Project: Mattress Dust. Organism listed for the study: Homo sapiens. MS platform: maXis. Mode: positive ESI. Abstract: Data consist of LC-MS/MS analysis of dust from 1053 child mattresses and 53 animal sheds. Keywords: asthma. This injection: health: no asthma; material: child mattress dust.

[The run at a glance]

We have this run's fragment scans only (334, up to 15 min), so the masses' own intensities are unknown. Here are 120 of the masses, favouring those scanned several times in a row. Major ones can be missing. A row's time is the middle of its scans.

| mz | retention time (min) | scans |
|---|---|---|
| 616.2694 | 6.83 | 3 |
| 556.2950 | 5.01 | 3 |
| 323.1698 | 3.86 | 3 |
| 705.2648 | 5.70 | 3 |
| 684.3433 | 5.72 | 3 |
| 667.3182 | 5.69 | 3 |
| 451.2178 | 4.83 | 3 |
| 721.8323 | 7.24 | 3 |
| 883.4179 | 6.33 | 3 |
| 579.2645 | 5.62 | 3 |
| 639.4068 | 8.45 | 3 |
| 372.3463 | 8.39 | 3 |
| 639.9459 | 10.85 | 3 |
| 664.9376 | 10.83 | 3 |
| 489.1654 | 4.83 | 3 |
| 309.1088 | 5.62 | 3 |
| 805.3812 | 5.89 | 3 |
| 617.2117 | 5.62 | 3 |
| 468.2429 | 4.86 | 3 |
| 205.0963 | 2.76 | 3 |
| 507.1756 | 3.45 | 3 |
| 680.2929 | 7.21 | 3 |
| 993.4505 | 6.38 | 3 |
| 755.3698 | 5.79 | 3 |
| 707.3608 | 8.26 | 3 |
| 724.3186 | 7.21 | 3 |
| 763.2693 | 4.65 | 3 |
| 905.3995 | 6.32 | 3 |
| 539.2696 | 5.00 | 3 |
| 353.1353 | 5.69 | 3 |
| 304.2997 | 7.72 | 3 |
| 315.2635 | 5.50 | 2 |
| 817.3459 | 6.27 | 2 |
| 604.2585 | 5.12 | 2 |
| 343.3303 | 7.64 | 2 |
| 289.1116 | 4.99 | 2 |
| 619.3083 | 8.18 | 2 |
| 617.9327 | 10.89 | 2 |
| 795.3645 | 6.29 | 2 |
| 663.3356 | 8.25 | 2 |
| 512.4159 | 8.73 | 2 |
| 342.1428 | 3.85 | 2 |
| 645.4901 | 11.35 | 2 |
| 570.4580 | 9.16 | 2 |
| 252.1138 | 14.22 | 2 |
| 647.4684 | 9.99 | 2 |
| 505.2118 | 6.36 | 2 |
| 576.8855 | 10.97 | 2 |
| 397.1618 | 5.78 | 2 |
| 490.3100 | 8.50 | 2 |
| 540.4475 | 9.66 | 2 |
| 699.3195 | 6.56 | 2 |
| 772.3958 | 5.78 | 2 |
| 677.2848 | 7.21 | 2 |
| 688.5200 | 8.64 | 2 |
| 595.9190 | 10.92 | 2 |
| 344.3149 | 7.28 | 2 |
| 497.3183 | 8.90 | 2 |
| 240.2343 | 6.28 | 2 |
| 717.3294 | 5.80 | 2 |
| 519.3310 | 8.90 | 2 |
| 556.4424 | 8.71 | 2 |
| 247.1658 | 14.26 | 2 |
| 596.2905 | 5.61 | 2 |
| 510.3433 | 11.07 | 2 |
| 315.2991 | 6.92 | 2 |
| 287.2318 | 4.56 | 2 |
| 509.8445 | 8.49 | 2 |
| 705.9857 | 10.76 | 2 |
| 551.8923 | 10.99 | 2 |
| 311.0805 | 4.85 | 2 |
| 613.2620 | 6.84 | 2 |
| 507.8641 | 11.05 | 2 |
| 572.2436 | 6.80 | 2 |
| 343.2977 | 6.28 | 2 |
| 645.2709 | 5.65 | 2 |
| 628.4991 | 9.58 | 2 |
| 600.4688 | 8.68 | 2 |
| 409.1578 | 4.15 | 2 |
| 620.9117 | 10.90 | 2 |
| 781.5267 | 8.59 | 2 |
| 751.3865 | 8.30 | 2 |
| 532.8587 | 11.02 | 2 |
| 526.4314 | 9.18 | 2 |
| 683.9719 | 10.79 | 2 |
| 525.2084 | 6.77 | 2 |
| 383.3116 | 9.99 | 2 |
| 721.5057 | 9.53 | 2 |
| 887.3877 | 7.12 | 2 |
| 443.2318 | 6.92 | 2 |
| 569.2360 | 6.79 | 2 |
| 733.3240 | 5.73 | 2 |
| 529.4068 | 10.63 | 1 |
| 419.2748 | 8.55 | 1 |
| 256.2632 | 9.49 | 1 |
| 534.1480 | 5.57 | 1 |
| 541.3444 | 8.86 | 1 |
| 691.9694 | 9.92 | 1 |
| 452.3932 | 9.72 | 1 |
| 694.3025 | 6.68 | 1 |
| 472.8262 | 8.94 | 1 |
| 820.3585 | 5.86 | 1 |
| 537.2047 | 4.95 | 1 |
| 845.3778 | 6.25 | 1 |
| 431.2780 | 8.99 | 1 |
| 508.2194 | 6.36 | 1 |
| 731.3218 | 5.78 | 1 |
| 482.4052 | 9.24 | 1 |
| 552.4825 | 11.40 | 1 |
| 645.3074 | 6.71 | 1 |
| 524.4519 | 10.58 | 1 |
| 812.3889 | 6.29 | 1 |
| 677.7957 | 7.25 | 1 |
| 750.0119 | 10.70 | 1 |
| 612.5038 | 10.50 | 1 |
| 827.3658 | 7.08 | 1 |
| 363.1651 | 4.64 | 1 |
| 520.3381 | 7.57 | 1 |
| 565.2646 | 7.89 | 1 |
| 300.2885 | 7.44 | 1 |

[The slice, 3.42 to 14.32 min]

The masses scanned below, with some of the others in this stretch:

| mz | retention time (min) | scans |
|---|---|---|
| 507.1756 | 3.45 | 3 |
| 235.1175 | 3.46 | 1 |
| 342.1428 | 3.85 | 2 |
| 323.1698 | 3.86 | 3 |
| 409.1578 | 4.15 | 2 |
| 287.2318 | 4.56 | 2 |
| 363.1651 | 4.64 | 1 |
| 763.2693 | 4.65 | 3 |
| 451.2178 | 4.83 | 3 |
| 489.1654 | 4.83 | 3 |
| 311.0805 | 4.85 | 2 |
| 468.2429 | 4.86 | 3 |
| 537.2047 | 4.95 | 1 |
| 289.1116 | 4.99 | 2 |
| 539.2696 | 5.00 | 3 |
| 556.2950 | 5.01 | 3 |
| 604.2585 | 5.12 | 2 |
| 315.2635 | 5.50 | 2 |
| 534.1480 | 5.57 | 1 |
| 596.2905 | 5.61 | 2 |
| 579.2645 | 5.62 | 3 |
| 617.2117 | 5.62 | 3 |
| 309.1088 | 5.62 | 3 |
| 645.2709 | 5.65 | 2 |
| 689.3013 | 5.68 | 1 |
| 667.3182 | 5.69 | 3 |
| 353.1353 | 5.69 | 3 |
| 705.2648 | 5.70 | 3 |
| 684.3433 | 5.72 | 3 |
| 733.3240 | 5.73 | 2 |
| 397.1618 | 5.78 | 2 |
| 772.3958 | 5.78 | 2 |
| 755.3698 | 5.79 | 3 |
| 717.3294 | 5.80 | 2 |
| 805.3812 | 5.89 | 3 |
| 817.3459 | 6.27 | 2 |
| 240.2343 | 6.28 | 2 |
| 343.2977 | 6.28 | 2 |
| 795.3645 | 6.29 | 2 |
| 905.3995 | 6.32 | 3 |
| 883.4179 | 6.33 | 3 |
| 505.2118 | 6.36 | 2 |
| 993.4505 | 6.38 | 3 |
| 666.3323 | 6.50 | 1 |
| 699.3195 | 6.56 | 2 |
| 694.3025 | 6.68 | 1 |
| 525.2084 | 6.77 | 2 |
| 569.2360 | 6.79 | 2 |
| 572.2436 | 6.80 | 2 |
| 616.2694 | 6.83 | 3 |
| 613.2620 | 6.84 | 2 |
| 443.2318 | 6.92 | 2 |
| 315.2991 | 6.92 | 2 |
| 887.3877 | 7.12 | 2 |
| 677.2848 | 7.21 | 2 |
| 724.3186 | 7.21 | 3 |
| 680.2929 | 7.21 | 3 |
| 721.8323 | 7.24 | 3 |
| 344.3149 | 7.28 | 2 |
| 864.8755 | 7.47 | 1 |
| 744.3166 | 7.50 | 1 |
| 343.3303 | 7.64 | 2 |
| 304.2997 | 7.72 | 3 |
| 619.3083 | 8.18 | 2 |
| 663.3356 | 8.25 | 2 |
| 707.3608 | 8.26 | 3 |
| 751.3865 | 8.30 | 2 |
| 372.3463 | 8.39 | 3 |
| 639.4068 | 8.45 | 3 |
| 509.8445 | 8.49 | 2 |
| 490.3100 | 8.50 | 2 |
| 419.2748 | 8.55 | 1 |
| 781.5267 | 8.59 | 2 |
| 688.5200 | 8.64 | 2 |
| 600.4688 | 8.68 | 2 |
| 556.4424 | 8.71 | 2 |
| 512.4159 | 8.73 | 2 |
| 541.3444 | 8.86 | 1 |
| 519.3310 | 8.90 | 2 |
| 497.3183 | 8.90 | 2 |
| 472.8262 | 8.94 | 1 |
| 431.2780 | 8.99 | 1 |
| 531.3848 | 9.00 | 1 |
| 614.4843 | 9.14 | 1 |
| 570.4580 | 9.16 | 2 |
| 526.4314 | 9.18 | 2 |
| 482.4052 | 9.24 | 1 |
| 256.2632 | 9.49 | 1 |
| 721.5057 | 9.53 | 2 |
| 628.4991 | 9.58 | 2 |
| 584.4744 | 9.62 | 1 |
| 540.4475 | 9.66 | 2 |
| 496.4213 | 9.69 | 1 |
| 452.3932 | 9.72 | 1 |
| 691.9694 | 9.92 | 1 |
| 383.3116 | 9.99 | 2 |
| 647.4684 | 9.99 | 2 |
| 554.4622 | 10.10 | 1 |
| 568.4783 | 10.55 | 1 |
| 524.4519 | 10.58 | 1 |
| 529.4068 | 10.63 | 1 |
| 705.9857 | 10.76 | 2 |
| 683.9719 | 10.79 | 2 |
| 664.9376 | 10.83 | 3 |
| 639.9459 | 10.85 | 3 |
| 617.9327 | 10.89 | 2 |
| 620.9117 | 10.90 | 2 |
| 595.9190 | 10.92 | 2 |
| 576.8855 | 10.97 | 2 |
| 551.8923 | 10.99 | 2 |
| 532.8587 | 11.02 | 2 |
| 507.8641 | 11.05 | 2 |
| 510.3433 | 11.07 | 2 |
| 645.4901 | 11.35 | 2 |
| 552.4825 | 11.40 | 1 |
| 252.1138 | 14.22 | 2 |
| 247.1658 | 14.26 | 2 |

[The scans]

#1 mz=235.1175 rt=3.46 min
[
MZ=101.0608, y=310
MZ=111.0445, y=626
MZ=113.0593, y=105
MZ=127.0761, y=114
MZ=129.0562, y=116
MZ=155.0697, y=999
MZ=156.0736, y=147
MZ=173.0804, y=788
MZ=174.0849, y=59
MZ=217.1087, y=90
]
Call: Tentative: Piroximone (C11H11N3O2, [M+NH4]+), CCc1[nH]c(=O)[nH]c1C(=O)c1ccncc1, or a close isomer.
Assigned peaks:
101.0608: C5H9O2+
111.0445: C6H7O2+
173.0804: C9H9N4+
217.1087: C11H13N4O+

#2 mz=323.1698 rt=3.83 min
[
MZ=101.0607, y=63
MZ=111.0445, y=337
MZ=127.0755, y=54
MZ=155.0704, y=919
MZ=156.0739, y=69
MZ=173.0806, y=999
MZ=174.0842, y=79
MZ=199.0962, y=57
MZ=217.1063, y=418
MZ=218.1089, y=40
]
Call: Composition C14H27O8+; not identified further. (p = 0.98). Class: Fatty Acyls.
Assigned peaks:
101.0607: C5H9O2+
111.0445: C6H7O2+
127.0755: C7H11O2+
155.0704: C8H11O3+
173.0806: C8H13O4+
217.1063: C10H17O5+

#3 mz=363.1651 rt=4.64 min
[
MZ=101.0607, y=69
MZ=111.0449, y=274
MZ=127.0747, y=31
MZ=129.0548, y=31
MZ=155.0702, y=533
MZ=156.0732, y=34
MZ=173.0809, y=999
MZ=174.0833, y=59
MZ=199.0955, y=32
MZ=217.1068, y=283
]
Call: Tentatively O=C(O)CCCCC(=O)OCCOCCOC(=O)CCCCC(=O)O or a related isomer (C16H26O9, [M+H]+). (p = 0.51).
Structure candidates for C16H26O9 [M+H]+, most likely first:
O=C(O)CCCCC(=O)OCCOCCOC(=O)CCCCC(=O)O 35%
something else 65%
Assigned peaks:
101.0607: C5H9O2+
111.0449: C6H7O2+
155.0702: C8H11O3+
173.0809: C8H13O4+
217.1068: C10H17O5+

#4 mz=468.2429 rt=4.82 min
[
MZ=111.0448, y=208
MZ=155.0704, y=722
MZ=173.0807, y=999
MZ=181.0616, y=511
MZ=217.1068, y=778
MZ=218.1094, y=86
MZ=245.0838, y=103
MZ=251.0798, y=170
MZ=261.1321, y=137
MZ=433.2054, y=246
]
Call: Likely formula C20H34O11 ([M+NH4]+, ion C20H38NO11+). (p = 0.95). Class: Carboxylic acids and derivatives.
Structure candidates for C20H34O11 [M+NH4]+, most likely first:
O=C(O)CCCCC(=O)OCCOCCOCCOCCOC(=O)CCCCC(=O)O 7%
O=C(CCCCC(=O)OCCOCCOC(=O)CCCCC(=O)OCCO)OCCO (in silico) 5%
something else 88%
Assigned peaks:
111.0448: C6H7O2+
155.0704: C8H11O3+
173.0807: C8H13O4+
217.1068: C10H17O5+
261.1321: C12H21O6+
433.2054: C20H33O10+

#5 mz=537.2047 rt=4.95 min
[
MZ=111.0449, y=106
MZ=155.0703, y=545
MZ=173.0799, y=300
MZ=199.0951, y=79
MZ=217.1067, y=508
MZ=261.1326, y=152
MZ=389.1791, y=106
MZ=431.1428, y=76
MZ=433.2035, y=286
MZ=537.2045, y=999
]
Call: Candidate ion formulas, none certain: C20H33N4O13+, score 0.22.

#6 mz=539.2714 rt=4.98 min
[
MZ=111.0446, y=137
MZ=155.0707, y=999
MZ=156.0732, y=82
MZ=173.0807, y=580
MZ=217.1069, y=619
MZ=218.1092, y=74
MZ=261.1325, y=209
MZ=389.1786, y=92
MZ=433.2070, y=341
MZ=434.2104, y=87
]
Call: Likely formula C24H42O13 ([M+H]+, ion C24H43O13+). (p = 0.99).
Structure candidates for C24H42O13 [M+H]+, most likely first:
O=C(CCCCC(=O)OCCOCCOC(=O)CCCCC(=O)OCCOCCO)OCCOCCO (in silico) 13%
something else 87%
Assigned peaks:
111.0446: C6H7O2+
155.0707: C8H11O3+
173.0807: C8H13O4+
217.1069: C10H17O5+
261.1325: C12H21O6+
389.1786: C18H29O9+
433.2070: C20H33O10+

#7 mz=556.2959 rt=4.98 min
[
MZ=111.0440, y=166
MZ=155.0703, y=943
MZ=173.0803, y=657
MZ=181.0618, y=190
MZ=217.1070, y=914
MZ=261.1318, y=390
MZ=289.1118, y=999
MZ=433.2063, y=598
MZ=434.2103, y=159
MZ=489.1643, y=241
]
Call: Elutes with scan 6, and the two masses fit one molecule, C24H42O13, as [M+H]+ there and [M+NH4]+ here. The ion is then C24H46NO13+.
Structure candidates for C24H42O13 [M+NH4]+, most likely first:
O=C(CCCCC(=O)OCCOCCOC(=O)CCCCC(=O)OCCOCCO)OCCOCCO (in silico) 18%
something else 82%
Assigned peaks:
111.0440: C6H7O2+
155.0703: C8H11O3+
173.0803: C8H13O4+
217.1070: C10H17O5+
261.1318: C12H21O6+
289.1118: C9H21O10+

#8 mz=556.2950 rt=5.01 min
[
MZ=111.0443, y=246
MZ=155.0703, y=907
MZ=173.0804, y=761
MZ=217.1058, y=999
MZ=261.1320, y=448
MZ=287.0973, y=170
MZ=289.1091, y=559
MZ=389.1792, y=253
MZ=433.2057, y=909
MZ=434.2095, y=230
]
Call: Elutes with scan 6, and together they fit one molecule, C24H42O13, as [M+H]+ there and [M+NH4]+ here. That would make the ion C24H46NO13+.
Assigned peaks:
111.0443: C6H7O2+
155.0703: C8H11O3+
173.0804: C8H13O4+
217.1058: C10H17O5+
261.1320: C12H21O6+
287.0973: C9H19O10+

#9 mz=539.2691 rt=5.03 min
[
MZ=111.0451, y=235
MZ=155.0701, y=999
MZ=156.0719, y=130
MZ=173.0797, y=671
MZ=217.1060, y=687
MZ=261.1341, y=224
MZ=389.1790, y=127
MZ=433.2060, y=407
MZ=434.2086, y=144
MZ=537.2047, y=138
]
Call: Likely formula C24H42O13 ([M+H]+, ion C24H43O13+). (p = 0.98).
Structure candidates for C24H42O13 [M+H]+, most likely first:
O=C(CCCCC(=O)OCCOCCOC(=O)CCCCC(=O)OCCOCCO)OCCOCCO (in silico) 13%
something else 87%
Assigned peaks:
111.0451: C6H7O2+
155.0701: C8H11O3+
173.0797: C8H13O4+
217.1060: C10H17O5+
261.1341: C12H21O6+
389.1790: C18H29O9+
433.2060: C20H33O10+

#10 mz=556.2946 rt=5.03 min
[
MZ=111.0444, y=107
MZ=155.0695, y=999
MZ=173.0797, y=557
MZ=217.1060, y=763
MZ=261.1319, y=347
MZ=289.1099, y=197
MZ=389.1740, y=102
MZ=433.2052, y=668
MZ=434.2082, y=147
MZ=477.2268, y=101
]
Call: Appears at about the same time as scan 6, and together they fit one molecule, C24H42O13, as [M+H]+ there and [M+NH4]+ here. So this ion is probably C24H46NO13+.
Structure candidates for C24H42O13 [M+NH4]+, most likely first:
O=C(CCCCC(=O)OCCOCCOC(=O)CCCCC(=O)OCCOCCO)OCCOCCO (in silico) 18%
something else 82%
Assigned peaks:
111.0444: C6H7O2+
155.0695: C8H11O3+
173.0797: C8H13O4+
217.1060: C10H17O5+
261.1319: C12H21O6+

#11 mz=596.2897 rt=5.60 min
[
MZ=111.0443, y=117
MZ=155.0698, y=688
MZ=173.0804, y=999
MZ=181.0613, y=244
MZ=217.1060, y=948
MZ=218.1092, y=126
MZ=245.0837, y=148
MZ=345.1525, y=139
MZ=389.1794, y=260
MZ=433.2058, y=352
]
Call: Likely formula C26H42O14 ([M+NH4]+, ion C26H46NO14+). (p = 0.91).
Structure candidates for C26H42O14 [M+NH4]+, most likely first:
O=C(O)CCCCC(=O)OCCOCCOC(=O)CCCCC(=O)OCCOCCOC(=O)CCCCC(=O)O (in silico) 19%
something else 81%
Assigned peaks:
111.0443: C6H7O2+
155.0698: C8H11O3+
173.0804: C8H13O4+
217.1060: C10H17O5+
345.1525: C16H25O8+
389.1794: C18H29O9+
433.2058: C20H33O10+

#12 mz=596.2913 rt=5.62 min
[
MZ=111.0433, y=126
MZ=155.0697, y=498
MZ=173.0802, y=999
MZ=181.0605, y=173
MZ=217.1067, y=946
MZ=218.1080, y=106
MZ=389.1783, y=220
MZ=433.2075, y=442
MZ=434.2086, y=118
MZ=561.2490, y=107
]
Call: Likely formula C26H42O14 ([M+NH4]+, ion C26H46NO14+). (p = 0.91).
Structure candidates for C26H42O14 [M+NH4]+, most likely first:
O=C(O)CCCCC(=O)OCCOCCOC(=O)CCCCC(=O)OCCOCCOC(=O)CCCCC(=O)O (in silico) 19%
something else 81%
Assigned peaks:
111.0433: C6H7O2+
155.0697: C8H11O3+
173.0802: C8H13O4+
217.1067: C10H17O5+
389.1783: C18H29O9+
433.2075: C20H33O10+
561.2490: C26H41O13+

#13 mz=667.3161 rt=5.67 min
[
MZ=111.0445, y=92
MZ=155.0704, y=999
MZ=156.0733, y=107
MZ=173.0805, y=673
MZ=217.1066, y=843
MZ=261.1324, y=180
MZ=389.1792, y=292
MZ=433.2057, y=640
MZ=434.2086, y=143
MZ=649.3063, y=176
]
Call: Likely formula C30H50O16 ([M+H]+, ion C30H51O16+). (p = 0.97). Class: Carboxylic acids and derivatives.
Assigned peaks:
111.0445: C6H7O2+
155.0704: C8H11O3+
173.0805: C8H13O4+
217.1066: C10H17O5+
261.1324: C12H21O6+
389.1792: C18H29O9+
433.2057: C20H33O10+
649.3063: C30H49O15+

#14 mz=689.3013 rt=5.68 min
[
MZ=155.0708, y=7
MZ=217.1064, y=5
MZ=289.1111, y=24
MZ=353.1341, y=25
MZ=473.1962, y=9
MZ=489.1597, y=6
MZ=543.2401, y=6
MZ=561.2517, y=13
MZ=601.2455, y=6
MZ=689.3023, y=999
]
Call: Comes out with scan 13, and together they fit one molecule, C30H50O16, as [M+H]+ there and [M+Na]+ here. So this ion is probably C30H50NaO16+.
Assigned peaks:
155.0708: C8H11O3+
289.1111: C9H21O10+
543.2401: C24H40NaO12+
689.3023: C30H50NaO16+ (precursor)

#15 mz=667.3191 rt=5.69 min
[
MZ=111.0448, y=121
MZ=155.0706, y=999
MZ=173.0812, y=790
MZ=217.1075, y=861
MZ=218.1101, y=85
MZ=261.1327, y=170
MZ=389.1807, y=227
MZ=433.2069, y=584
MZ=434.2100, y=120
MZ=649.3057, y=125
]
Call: Likely formula C30H50O16 ([M+H]+, ion C30H51O16+). (p = 0.97).
Assigned peaks:
111.0448: C6H7O2+
155.0706: C8H11O3+
173.0812: C8H13O4+
217.1075: C10H17O5+
261.1327: C12H21O6+
389.1807: C18H29O9+
433.2069: C20H33O10+
649.3057: C30H49O15+

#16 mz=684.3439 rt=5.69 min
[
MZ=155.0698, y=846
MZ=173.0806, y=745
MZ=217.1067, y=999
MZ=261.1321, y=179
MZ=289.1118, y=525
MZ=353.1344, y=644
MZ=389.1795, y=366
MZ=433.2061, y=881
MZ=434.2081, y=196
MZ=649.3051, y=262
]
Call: Comes out with scan 13, and together they fit one molecule, C30H50O16, as [M+H]+ there and [M+NH4]+ here. That would make the ion C30H54NO16+.
Structure candidates for C30H50O16 [M+NH4]+, most likely first:
O=C(CCCCC(=O)OCCOCCOC(=O)CCCCC(=O)OCCOCCOC(=O)CCCCC(=O)OCCO)OCCO (in silico) 7%
O=C(O)CCCCC(=O)OCCOCCOC(=O)CCCCC(=O)OCCOCCOC(=O)CCCCC(=O)OCCOCCO (in silico) 6%
something else 87%
Assigned peaks:
155.0698: C8H11O3+
173.0806: C8H13O4+
217.1067: C10H17O5+
261.1321: C12H21O6+
289.1118: C9H21O10+
389.1795: C18H29O9+
433.2061: C20H33O10+
649.3051: C30H49O15+

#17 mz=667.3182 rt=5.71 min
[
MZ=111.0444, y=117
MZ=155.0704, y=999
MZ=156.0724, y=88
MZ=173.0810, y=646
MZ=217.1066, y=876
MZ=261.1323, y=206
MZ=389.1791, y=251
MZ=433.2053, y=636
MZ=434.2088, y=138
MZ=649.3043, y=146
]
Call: Likely formula C30H50O16 ([M+H]+, ion C30H51O16+). (p = 0.97). Class: Carboxylic acids and derivatives.
Assigned peaks:
111.0444: C6H7O2+
155.0704: C8H11O3+
173.0810: C8H13O4+
217.1066: C10H17O5+
261.1323: C12H21O6+
389.1791: C18H29O9+
433.2053: C20H33O10+
649.3043: C30H49O15+

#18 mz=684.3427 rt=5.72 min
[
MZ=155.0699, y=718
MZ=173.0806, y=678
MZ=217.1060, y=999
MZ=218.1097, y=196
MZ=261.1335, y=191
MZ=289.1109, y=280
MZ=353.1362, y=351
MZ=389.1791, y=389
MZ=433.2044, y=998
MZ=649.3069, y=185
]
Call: Elutes with scan 13, and together they fit one molecule, C30H50O16, as [M+H]+ there and [M+NH4]+ here. That would make the ion C30H54NO16+.
Structure candidates for C30H50O16 [M+NH4]+, most likely first:
O=C(CCCCC(=O)OCCOCCOC(=O)CCCCC(=O)OCCOCCOC(=O)CCCCC(=O)OCCO)OCCO (in silico) 7%
O=C(O)CCCCC(=O)OCCOCCOC(=O)CCCCC(=O)OCCOCCOC(=O)CCCCC(=O)OCCOCCO (in silico) 6%
something else 87%
Assigned peaks:
155.0699: C8H11O3+
173.0806: C8H13O4+
217.1060: C10H17O5+
261.1335: C12H21O6+
289.1109: C9H21O10+
389.1791: C18H29O9+
433.2044: C20H33O10+
649.3069: C30H49O15+

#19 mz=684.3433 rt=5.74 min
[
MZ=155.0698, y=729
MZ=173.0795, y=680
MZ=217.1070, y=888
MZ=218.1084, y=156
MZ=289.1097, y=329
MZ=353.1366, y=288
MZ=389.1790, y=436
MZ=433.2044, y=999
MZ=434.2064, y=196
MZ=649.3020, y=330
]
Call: Elutes with scan 13, and together they fit one molecule, C30H50O16, as [M+H]+ there and [M+NH4]+ here. So this ion is probably C30H54NO16+.
Assigned peaks:
155.0698: C8H11O3+
173.0795: C8H13O4+
217.1070: C10H17O5+
353.1366: C21H21O5+
389.1790: C18H29O9+
433.2044: C20H33O10+
649.3020: C30H49O15+

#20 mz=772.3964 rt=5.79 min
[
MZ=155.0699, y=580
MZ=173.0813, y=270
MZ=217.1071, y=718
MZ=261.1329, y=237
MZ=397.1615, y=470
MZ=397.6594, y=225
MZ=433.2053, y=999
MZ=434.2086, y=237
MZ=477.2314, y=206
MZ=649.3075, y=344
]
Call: Composition C34H62NO18+; not identified further. (p = 0.95).
Assigned peaks:
155.0699: C8H11O3+
173.0813: C8H13O4+
217.1071: C10H17O5+
261.1329: C12H21O6+
433.2053: C20H33O10+
477.2314: C22H37O11+

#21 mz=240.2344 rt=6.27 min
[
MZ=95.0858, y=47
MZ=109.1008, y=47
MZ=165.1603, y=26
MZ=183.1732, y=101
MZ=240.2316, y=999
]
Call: Composition C15H30NO+; not identified further. (p = 0.91).
Assigned peaks:
95.0858: C7H11+
109.1008: C8H13+
183.1732: C12H23O+
240.2316: C15H30NO+ (precursor)

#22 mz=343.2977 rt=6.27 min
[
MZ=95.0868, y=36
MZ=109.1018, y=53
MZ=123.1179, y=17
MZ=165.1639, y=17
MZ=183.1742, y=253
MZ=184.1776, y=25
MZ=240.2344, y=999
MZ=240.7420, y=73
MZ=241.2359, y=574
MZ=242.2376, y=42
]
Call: Composition C19H39N2O3+; not identified further. (p = 1.00).
Assigned peaks:
109.1018: C8H13+
183.1742: C12H23O+
240.2344: C15H30NO+

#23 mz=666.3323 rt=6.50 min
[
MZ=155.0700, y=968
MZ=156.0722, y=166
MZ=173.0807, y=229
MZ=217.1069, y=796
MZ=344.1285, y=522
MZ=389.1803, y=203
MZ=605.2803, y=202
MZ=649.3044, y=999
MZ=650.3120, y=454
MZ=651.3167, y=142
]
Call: Composition C30H52NO15+; not identified further. (p = 0.96). Class: Carboxylic acids and derivatives.
Assigned peaks:
155.0700: C8H11O3+
173.0807: C8H13O4+
217.1069: C10H17O5+
344.1285: C22H18NO3+
389.1803: C18H29O9+
605.2803: C28H45O14+
649.3044: C30H49O15+

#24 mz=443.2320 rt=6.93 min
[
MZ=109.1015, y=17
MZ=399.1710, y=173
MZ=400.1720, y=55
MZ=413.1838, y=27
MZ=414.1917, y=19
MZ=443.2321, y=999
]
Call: Composition C28H31N2O3+; not identified further. (p = 1.00). Class: Benzopyrans.
Assigned peaks:
109.1015: C8H13+
399.1710: C25H23N2O3+
413.1838: C26H25N2O3+
443.2321: C28H31N2O3+ (precursor)

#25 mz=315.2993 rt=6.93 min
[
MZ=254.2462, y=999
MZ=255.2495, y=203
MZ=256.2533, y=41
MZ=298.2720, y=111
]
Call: Likely formula C18H38N2O2 ([M+H]+, ion C18H39N2O2+). (p = 0.99).
Assigned peaks:
254.2462: C16H32NO+
298.2720: C18H36NO2+

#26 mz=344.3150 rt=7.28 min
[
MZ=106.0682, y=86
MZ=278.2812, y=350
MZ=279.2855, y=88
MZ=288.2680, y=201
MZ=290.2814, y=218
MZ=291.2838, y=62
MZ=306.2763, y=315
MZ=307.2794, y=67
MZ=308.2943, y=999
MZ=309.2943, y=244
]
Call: Likely formula C20H41NO3 ([M+H]+, ion C20H42NO3+). (p = 0.99).
Assigned peaks:
278.2812: C19H36N+
290.2814: C20H36N+
308.2943: C20H38NO+

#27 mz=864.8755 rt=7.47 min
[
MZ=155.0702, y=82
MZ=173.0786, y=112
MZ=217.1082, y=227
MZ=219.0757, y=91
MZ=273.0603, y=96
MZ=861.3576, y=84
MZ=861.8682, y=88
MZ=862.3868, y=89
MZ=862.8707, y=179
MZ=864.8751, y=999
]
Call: Ion formula probably C52H110N7O2+. This ion alone may not settle the call.

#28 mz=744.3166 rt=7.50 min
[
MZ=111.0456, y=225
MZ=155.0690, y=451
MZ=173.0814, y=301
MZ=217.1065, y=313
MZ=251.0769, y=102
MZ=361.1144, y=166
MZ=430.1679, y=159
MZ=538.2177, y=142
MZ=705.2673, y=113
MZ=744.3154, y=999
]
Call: Candidate ion formulas, none certain: C45H46NO9+, score 0.14. Small ions: 111.0456 C6H7O2+.

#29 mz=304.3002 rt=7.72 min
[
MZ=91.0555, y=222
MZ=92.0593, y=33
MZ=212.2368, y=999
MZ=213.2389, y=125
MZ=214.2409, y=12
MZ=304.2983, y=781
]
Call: Benzododecinium, CCCCCCCCCCCC[N+](C)(C)Cc1ccccc1 or a close isomer (C21H38N, [M]+). (p = 0.97). Class: Benzene and substituted derivatives.
Assigned peaks:
91.0555: C7H7+
212.2368: C14H30N+
304.2983: C21H38N+ (precursor)

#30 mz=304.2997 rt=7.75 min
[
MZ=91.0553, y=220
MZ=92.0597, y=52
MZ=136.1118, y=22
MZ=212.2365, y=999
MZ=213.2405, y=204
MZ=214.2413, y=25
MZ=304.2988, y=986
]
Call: Benzododecinium, CCCCCCCCCCCC[N+](C)(C)Cc1ccccc1 or a close isomer (C21H38N, [M]+). (p = 0.97).
Assigned peaks:
91.0553: C7H7+
212.2365: C14H30N+
304.2988: C21H38N+ (precursor)

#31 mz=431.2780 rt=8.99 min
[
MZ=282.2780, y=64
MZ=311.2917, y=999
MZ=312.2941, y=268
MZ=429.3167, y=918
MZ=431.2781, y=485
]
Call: Composition C26H39O5+; not identified further. A better scan would help confirm this.

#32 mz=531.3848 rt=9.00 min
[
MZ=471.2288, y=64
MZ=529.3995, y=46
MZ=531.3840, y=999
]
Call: Composition C27H56NaO8+; not identified further. This ion alone may not settle the call.

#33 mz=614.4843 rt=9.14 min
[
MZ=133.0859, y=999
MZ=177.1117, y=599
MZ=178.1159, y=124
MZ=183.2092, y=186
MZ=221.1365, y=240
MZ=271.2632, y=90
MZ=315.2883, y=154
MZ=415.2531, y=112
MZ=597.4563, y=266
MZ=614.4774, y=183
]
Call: Tentatively CCCCCCCCCCCCCOCCOCCOCCOCCOCCOCCOCCOCCOCCO or a related isomer (C31H64O10, [M+NH4]+). (p = 0.51).
Structure candidates for C31H64O10 [M+NH4]+, most likely first:
CCCCCCCCCCCCCOCCOCCOCCOCCOCCOCCOCCOCCOCCO 37%
CC(C)CCCCCCCCCCOCCOCCOCCOCCOCCOCCOCCOCCOCCO 6%
CCCCCCCCCCC(C)COCCOCCOCCOCCOCCOCCOCCOCCOCCO 4%
something else 53%
Assigned peaks:
133.0859: C6H13O3+
177.1117: C8H17O4+
183.2092: C13H27+
221.1365: C10H21O5+
271.2632: C17H35O2+
315.2883: C19H39O3+
415.2531: C18H39O10+
597.4563: C31H65O10+
614.4774: C31H68NO10+ (precursor)

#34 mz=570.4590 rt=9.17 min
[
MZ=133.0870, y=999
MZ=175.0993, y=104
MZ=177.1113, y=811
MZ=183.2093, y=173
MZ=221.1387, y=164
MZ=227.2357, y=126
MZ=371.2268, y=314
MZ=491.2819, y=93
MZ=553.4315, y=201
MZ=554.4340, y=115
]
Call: Likely formula C29H60O9 ([M+NH4]+, ion C29H64NO9+). (p = 1.00).
Structure candidates for C29H60O9 [M+NH4]+, most likely first:
CCCCCCCCCCCCCOCCOCCOCCOCCOCCOCCOCCOCCO 28%
CC(C)CCCCCCCCCCOCCOCCOCCOCCOCCOCCOCCOCCO 10%
something else 62%
Assigned peaks:
133.0870: C6H13O3+
177.1113: C8H17O4+
183.2093: C13H27+
221.1387: C10H21O5+
227.2357: C15H31O+
371.2268: C16H35O9+
553.4315: C29H61O9+

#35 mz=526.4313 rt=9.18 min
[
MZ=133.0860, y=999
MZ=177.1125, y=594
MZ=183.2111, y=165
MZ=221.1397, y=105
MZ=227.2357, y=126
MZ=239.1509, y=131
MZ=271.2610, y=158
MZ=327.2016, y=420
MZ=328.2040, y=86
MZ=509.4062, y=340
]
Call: Likely formula C27H56O8 ([M+NH4]+, ion C27H60NO8+). (p = 0.99). Class: Organooxygen compounds.
Structure candidates for C27H56O8 [M+NH4]+, most likely first:
CCCCCCCCCCCCCOCCOCCOCCOCCOCCOCCOCCO 23%
CC(C)CCCCCCCCCCOCCOCCOCCOCCOCCOCCOCCO 15%
something else 62%
Assigned peaks:
183.2111: C13H27+
227.2357: C15H31O+
271.2610: C17H35O2+
327.2016: C14H31O8+
509.4062: C27H57O8+

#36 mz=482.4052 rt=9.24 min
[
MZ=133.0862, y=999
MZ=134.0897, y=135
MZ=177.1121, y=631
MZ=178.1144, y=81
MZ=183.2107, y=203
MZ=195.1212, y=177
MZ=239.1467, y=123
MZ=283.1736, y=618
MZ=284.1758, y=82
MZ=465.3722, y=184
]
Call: Likely formula C25H52O7 ([M+NH4]+, ion C25H56NO7+). (p = 0.88).
Structure candidates for C25H52O7 [M+NH4]+, most likely first:
CCCCCCCCCCCCCOCCOCCOCCOCCOCCOCCO 24%
CCCCCCCCCCCC(C)OCCOCCOCCOCCOCCOCCO (in silico) 8%
something else 68%
Assigned peaks:
183.2107: C13H27+
195.1212: C8H19O5+
239.1467: C10H23O6+
283.1736: C12H27O7+

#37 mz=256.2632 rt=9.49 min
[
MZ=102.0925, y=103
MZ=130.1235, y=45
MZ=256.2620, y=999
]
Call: Likely formula C16H33NO ([M+H]+, ion C16H34NO+). A better scan would help confirm this. (p = 0.73).
Assigned peaks:
102.0925: C5H12NO+
130.1235: C7H16NO+
256.2620: C16H34NO+ (precursor)

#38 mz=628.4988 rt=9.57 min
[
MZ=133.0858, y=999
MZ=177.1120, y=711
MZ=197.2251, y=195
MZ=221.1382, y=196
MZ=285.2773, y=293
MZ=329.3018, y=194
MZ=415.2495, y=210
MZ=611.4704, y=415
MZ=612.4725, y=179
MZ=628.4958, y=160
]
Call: Likely formula C32H66O10 ([M+NH4]+, ion C32H70NO10+). (p = 0.99).
Structure candidates for C32H66O10 [M+NH4]+, most likely first:
CCCCCCCCCCCCCCOCCOCCOCCOCCOCCOCCOCCOCCOCCO 49%
something else 51%
Assigned peaks:
133.0858: C6H13O3+
177.1120: C8H17O4+
197.2251: C14H29+
221.1382: C10H21O5+
285.2773: C18H37O2+
329.3018: C20H41O3+
415.2495: C18H39O10+
611.4704: C32H67O10+
628.4958: C32H70NO10+ (precursor)

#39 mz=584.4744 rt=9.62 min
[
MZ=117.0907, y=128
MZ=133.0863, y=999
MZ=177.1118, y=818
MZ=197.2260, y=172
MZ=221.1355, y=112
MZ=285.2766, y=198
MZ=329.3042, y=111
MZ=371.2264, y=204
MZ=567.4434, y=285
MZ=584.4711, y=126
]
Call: Tentatively CCCCCCCCCCCCCCOCCOCCOCCOCCOCCOCCOCCOCCO or a related isomer (C30H62O9, [M+NH4]+). (p = 0.52).
Assigned peaks:
117.0907: C6H13O2+
133.0863: C6H13O3+
177.1118: C8H17O4+
197.2260: C14H29+
285.2766: C18H37O2+
371.2264: C16H35O9+
567.4434: C30H63O9+
584.4711: C30H66NO9+ (precursor)

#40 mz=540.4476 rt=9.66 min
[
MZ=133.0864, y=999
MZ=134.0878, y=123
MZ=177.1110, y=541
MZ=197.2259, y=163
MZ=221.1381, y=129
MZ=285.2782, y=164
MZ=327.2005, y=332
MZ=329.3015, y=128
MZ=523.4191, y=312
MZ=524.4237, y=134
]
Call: Likely formula C28H58O8 ([M+NH4]+, ion C28H62NO8+). A better scan would help confirm this. (p = 0.83).
Structure candidates for C28H58O8 [M+NH4]+, most likely first:
CCCCCCCCCCCCCCOCCOCCOCCOCCOCCOCCOCCO 36%
something else 64%
Assigned peaks:
197.2259: C14H29+
285.2782: C18H37O2+
327.2005: C14H31O8+
523.4191: C28H59O8+

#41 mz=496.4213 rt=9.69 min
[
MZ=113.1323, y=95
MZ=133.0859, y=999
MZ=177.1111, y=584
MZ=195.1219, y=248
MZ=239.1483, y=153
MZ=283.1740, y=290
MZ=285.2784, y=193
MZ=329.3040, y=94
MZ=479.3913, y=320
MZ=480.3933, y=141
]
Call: Likely formula C26H54O7 ([M+NH4]+, ion C26H58NO7+). (p = 0.89). Class: Organooxygen compounds. A better scan would help confirm this.
Structure candidates for C26H54O7 [M+NH4]+, most likely first:
3,6,9,12,15,18-Hexaoxadotriacontan-1-ol, CCCCCCCCCCCCCCOCCOCCOCCOCCOCCOCCO 35%
CCCCCCCCCCCCC(C)OCCOCCOCCOCCOCCOCCO (in silico) 6%
something else 59%
Assigned peaks:
113.1323: C8H17+
195.1219: C8H19O5+
239.1483: C10H23O6+
283.1740: C12H27O7+
479.3913: C26H55O7+

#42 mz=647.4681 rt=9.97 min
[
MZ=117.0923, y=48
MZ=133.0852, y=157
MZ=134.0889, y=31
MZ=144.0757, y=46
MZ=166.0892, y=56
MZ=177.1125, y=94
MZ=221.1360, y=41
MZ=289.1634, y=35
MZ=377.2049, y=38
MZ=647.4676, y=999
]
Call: Likely formula C33H68O10 ([M+Na]+, ion C33H68NaO10+). (p = 0.73).
Structure candidates for C33H68O10 [M+Na]+, most likely first:
CCCCCCCCCCCCCCCOCCOCCOCCOCCOCCOCCOCCOCCOCCO 39%
CCCCCCCCCCCCCOCCOCCOCCOCCOCCOCCOCCOCCOCCOCC 12%
CCCCCCCCCCCCOCC(C)OCC(C)OCC(C)OCCOCCOCCOCCOCCOCCO 5%
something else 44%
Assigned peaks:
117.0923: C6H13O2+
133.0852: C6H13O3+
177.1125: C8H17O4+
221.1360: C10H21O5+
647.4676: C33H68NaO10+ (precursor)

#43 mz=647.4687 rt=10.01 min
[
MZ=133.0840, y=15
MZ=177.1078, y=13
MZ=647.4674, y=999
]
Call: Likely formula C33H68O10 ([M+Na]+, ion C33H68NaO10+). A better scan would help confirm this. (p = 0.72).
Structure candidates for C33H68O10 [M+Na]+, most likely first:
CCCCCCCCCCCCCCCOCCOCCOCCOCCOCCOCCOCCOCCOCCO 17%
CCCCCCCCCCCCOCC(C)OCC(C)OCC(C)OCCOCCOCCOCCOCCOCCO 7%
CCCCCCCCCCCCCOCCOCCOCCOCCOCCOCCOCCOCCOCCOCC 6%
something else 70%
Assigned peaks:
133.0840: C6H13O3+
647.4674: C33H68NaO10+ (precursor)

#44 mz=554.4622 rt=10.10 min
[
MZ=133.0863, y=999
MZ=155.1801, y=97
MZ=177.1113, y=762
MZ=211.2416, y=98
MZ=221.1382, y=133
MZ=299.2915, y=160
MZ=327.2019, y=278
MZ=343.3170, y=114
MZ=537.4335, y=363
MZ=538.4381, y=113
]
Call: Tentatively CCCCCCCCCCCCCCCOCCOCCOCCOCCOCCOCCOCCO or a related isomer (C29H60O8, [M+NH4]+). (p = 0.54). Class: Organooxygen compounds.
Assigned peaks:
155.1801: C11H23+
211.2416: C15H31+
299.2915: C19H39O2+
327.2019: C14H31O8+
537.4335: C29H61O8+

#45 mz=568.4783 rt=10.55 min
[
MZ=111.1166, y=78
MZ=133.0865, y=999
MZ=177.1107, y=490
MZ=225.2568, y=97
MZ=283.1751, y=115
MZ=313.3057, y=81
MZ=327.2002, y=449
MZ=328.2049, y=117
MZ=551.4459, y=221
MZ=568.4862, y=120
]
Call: Tentatively CCCCCCCCCCCCCCCCOCCOCCOCCOCCOCCOCCOCCO or a related isomer (C30H62O8, [M+NH4]+). (p = 0.60).
Assigned peaks:
111.1166: C8H15+
225.2568: C16H33+
283.1751: C12H27O7+
327.2002: C14H31O8+
551.4459: C30H63O8+

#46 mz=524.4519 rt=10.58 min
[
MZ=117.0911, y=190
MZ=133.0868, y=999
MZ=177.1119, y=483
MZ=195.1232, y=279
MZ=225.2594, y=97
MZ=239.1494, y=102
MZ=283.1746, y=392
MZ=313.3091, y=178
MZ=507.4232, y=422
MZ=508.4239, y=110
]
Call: Likely formula C28H58O7 ([M+NH4]+, ion C28H62NO7+). (p = 0.94). Class: Organooxygen compounds.
Structure candidates for C28H58O7 [M+NH4]+, most likely first:
CCCCCCCCCCCCCCCCOCCOCCOCCOCCOCCOCCO 47%
something else 53%
Assigned peaks:
117.0911: C6H13O2+
195.1232: C8H19O5+
225.2594: C16H33+
239.1494: C10H23O6+
283.1746: C12H27O7+
507.4232: C28H59O7+

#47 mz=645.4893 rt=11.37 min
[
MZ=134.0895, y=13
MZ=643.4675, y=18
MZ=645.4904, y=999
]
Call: Ion formula probably C34H70NaO9+. This ion alone may not settle the call.

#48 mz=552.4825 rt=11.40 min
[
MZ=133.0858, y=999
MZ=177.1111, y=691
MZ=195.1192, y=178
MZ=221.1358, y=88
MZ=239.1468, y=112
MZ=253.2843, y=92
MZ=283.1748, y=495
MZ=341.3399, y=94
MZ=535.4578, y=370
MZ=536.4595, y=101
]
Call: Tentatively CCCCCCCCCCCCCCCCCCOCCOCCOCCOCCOCCOCCO or a related isomer (C30H62O7, [M+NH4]+). (p = 0.51). Class: Organooxygen compounds.
Structure candidates for C30H62O7 [M+NH4]+, most likely first:
CCCCCCCCCCCCCCCCCCOCCOCCOCCOCCOCCOCCO 41%
something else 59%
Assigned peaks:
239.1468: C10H23O6+
283.1748: C12H27O7+
535.4578: C30H63O7+

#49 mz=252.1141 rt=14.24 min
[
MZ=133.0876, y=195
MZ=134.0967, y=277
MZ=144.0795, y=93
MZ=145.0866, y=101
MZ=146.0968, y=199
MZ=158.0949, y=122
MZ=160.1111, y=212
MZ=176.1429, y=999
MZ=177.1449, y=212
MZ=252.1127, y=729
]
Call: Candidate ion formulas, none certain: C14H19ClNO+, score 0.41.

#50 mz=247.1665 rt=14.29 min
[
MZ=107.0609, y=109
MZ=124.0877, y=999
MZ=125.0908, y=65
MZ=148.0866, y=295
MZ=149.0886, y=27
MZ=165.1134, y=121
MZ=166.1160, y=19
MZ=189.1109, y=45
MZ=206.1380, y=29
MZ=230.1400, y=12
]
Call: Ion formula probably C12H19N6+. (p = 0.74).
Assigned peaks:
107.0609: C6H7N2+
124.0877: C6H10N3+
148.0866: C8H10N3+
165.1134: C8H13N4+

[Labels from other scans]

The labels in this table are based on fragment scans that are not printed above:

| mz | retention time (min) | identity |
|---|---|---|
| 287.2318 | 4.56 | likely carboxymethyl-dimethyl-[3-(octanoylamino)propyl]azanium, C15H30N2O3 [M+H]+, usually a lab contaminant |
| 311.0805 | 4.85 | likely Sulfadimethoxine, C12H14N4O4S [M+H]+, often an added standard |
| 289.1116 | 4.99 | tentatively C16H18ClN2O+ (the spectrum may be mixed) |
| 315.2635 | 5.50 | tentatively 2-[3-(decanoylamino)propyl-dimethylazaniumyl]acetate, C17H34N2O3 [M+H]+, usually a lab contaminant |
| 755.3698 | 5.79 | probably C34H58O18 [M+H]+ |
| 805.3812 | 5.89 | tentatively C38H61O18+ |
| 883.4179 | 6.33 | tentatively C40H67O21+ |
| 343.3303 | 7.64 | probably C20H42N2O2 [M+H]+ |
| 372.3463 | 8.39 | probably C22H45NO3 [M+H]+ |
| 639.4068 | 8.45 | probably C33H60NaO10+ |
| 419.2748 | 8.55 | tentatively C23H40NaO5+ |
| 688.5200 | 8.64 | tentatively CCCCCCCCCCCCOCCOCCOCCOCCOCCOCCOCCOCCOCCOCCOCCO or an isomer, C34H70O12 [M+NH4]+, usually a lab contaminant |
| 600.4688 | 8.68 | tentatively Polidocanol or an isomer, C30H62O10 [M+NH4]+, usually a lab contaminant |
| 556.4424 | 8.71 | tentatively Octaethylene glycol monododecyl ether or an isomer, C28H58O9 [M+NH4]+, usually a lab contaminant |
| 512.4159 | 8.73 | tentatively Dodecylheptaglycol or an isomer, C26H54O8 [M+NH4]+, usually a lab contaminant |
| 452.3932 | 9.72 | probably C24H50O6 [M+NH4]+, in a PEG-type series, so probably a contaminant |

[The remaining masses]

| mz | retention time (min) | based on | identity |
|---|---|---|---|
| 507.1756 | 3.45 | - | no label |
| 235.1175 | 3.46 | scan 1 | tentatively Piroximone or an isomer, C11H11N3O2 [M+NH4]+ |
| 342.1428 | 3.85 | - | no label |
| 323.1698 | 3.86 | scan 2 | C14H27O8+ |
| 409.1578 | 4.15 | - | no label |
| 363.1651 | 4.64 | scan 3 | tentatively O=C(O)CCCCC(=O)OCCOCCOC(=O)CCCCC(=O)O or an isomer, C16H26O9 [M+H]+, usually a lab contaminant |
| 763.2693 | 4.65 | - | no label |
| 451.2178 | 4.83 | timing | probably [M+H]+ of the molecule that gives 468.2429 (C20H34O11) |
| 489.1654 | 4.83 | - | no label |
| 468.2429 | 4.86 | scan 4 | probably C20H34O11 [M+NH4]+ |
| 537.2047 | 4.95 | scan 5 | no label |
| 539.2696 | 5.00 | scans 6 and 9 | probably C24H42O13 [M+H]+ |
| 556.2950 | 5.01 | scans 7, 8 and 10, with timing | probably [M+NH4]+ of the molecule that gives 539.2696 (C24H42O13) |
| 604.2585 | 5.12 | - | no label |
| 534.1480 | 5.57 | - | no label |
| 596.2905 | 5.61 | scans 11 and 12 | probably C26H42O14 [M+NH4]+ |
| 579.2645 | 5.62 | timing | probably [M+H]+ of the molecule that gives 596.2905 (C26H42O14) |
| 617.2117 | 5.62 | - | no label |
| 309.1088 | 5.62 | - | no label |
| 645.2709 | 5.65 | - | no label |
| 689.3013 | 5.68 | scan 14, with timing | probably [M+Na]+ of the molecule that gives 667.3182 (C30H50O16) |
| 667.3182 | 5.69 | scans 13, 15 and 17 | probably C30H50O16 [M+H]+ |
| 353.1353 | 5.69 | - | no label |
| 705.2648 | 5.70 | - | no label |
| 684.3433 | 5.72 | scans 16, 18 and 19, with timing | probably [M+NH4]+ of the molecule that gives 667.3182 (C30H50O16) |
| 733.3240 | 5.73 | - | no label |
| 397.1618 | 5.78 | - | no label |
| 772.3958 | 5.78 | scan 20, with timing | probably [M+NH4]+ of the molecule that gives 755.3698 (C34H58O18) |
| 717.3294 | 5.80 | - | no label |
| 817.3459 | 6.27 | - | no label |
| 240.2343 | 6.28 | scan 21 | C15H30NO+ |
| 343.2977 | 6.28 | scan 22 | C19H39N2O3+ |
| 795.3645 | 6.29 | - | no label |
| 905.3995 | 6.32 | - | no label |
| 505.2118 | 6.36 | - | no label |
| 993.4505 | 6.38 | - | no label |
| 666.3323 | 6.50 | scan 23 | C30H52NO15+ |
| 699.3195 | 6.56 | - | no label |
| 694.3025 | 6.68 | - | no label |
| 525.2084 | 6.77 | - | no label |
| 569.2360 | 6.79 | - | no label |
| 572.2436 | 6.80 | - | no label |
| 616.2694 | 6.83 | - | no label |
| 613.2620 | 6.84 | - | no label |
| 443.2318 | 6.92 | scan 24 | C28H31N2O3+ |
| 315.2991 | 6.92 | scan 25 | probably C18H38N2O2 [M+H]+ |
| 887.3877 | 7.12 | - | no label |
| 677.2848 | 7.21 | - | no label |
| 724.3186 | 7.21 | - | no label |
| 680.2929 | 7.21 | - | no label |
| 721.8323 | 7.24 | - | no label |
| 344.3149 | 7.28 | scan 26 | probably C20H41NO3 [M+H]+ |
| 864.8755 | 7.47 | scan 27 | tentatively C52H110N7O2+ |
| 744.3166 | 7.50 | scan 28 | no label |
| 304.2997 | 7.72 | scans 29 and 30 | Benzododecinium or an isomer, C21H38N [M]+, usually a lab contaminant |
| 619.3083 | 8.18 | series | probably an ethoxylated polymer, in a series 44.026 Da apart in neutral mass |
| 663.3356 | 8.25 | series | probably an ethoxylated polymer, in a series 44.026 Da apart in neutral mass |
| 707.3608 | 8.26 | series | probably an ethoxylated polymer, in a series 44.026 Da apart in neutral mass |
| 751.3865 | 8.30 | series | probably an ethoxylated polymer, in a series 44.026 Da apart in neutral mass |
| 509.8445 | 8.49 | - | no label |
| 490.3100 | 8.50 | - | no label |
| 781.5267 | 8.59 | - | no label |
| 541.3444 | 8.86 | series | probably an ethoxylated polymer, in a series 44.026 Da apart in neutral mass |
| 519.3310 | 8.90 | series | probably an ethoxylated polymer, in a series 44.026 Da apart in neutral mass |
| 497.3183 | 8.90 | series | probably an ethoxylated polymer, in a series 44.026 Da apart in neutral mass |
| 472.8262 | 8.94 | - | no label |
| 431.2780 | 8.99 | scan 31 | probably C26H39O5+, in a PEG-type series, so probably a contaminant |
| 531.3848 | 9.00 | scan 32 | probably C27H56NaO8+ |
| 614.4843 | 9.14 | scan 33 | tentatively CCCCCCCCCCCCCOCCOCCOCCOCCOCCOCCOCCOCCOCCO or an isomer, C31H64O10 [M+NH4]+, usually a lab contaminant |
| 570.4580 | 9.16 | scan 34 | probably C29H60O9 [M+NH4]+ |
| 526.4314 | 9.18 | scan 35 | probably C27H56O8 [M+NH4]+ |
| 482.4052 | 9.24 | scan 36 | probably C25H52O7 [M+NH4]+ |
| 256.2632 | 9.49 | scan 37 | probably C16H33NO [M+H]+ |
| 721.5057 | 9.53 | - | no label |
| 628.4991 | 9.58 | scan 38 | probably C32H66O10 [M+NH4]+, in a PEG-type series, so probably a contaminant |
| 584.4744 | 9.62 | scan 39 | tentatively CCCCCCCCCCCCCCOCCOCCOCCOCCOCCOCCOCCOCCO or an isomer, C30H62O9 [M+NH4]+, usually a lab contaminant |
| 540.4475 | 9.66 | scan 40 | probably C28H58O8 [M+NH4]+, in a PEG-type series, so probably a contaminant |
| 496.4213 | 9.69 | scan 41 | probably C26H54O7 [M+NH4]+, in a PEG-type series, so probably a contaminant |
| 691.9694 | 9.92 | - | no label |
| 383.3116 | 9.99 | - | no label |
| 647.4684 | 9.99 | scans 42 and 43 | probably C33H68O10 [M+Na]+ |
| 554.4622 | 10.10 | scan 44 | tentatively CCCCCCCCCCCCCCCOCCOCCOCCOCCOCCOCCOCCO or an isomer, C29H60O8 [M+NH4]+, usually a lab contaminant |
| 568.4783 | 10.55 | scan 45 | tentatively CCCCCCCCCCCCCCCCOCCOCCOCCOCCOCCOCCOCCO or an isomer, C30H62O8 [M+NH4]+, usually a lab contaminant |
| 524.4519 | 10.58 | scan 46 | probably C28H58O7 [M+NH4]+ |
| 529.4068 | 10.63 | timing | probably [M+Na]+ of the molecule that gives 524.4519 (C28H58O7) |
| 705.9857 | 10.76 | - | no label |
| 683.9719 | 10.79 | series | probably an ethoxylated polymer, in a series 44.026 Da apart in neutral mass |
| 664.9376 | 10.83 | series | probably an ethoxylated polymer, in a series 44.026 Da apart in neutral mass |
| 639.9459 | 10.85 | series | probably an ethoxylated polymer, in a series 44.026 Da apart in neutral mass |
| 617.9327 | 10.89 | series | probably an ethoxylated polymer, in a series 44.026 Da apart in neutral mass |
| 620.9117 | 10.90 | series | probably an ethoxylated polymer, in a series 44.026 Da apart in neutral mass |
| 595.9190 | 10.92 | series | probably an ethoxylated polymer, in a series 44.026 Da apart in neutral mass |
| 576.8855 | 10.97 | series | probably an ethoxylated polymer, in a series 44.026 Da apart in neutral mass |
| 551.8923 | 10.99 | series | probably an ethoxylated polymer, in a series 44.026 Da apart in neutral mass |
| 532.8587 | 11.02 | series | probably an ethoxylated polymer, in a series 44.026 Da apart in neutral mass |
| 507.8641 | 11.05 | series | probably an ethoxylated polymer, in a series 44.026 Da apart in neutral mass |
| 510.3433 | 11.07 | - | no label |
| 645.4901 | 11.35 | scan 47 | tentatively C34H70NaO9+ |
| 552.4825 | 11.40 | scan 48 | tentatively CCCCCCCCCCCCCCCCCCOCCOCCOCCOCCOCCOCCO or an isomer, C30H62O7 [M+NH4]+, usually a lab contaminant |
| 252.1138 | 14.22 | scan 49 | no label |
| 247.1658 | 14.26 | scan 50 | tentatively C12H19N6+ |

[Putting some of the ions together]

- At 4.86 min, 2 masses probably come from one molecule, C20H34O11: 468.2429 [M+NH4]+ and 451.2178 [M+H]+.
- At 5.00 min, 2 masses probably come from one molecule, C24H42O13: 539.2696 [M+H]+ and 556.2950 [M+NH4]+.
- At 5.61 min, 2 masses probably come from one molecule, C26H42O14: 596.2905 [M+NH4]+ and 579.2645 [M+H]+.
- At 5.69 min, 3 masses probably come from one molecule, C30H50O16: 667.3182 [M+H]+, 689.3013 [M+Na]+ and 684.3433 [M+NH4]+.
- At 5.79 min, 2 masses probably come from one molecule, C34H58O18: 755.3698 [M+H]+ and 772.3958 [M+NH4]+.
- At 10.58 min, 2 masses probably come from one molecule, C28H58O7: 524.4519 [M+NH4]+ and 529.4068 [M+Na]+.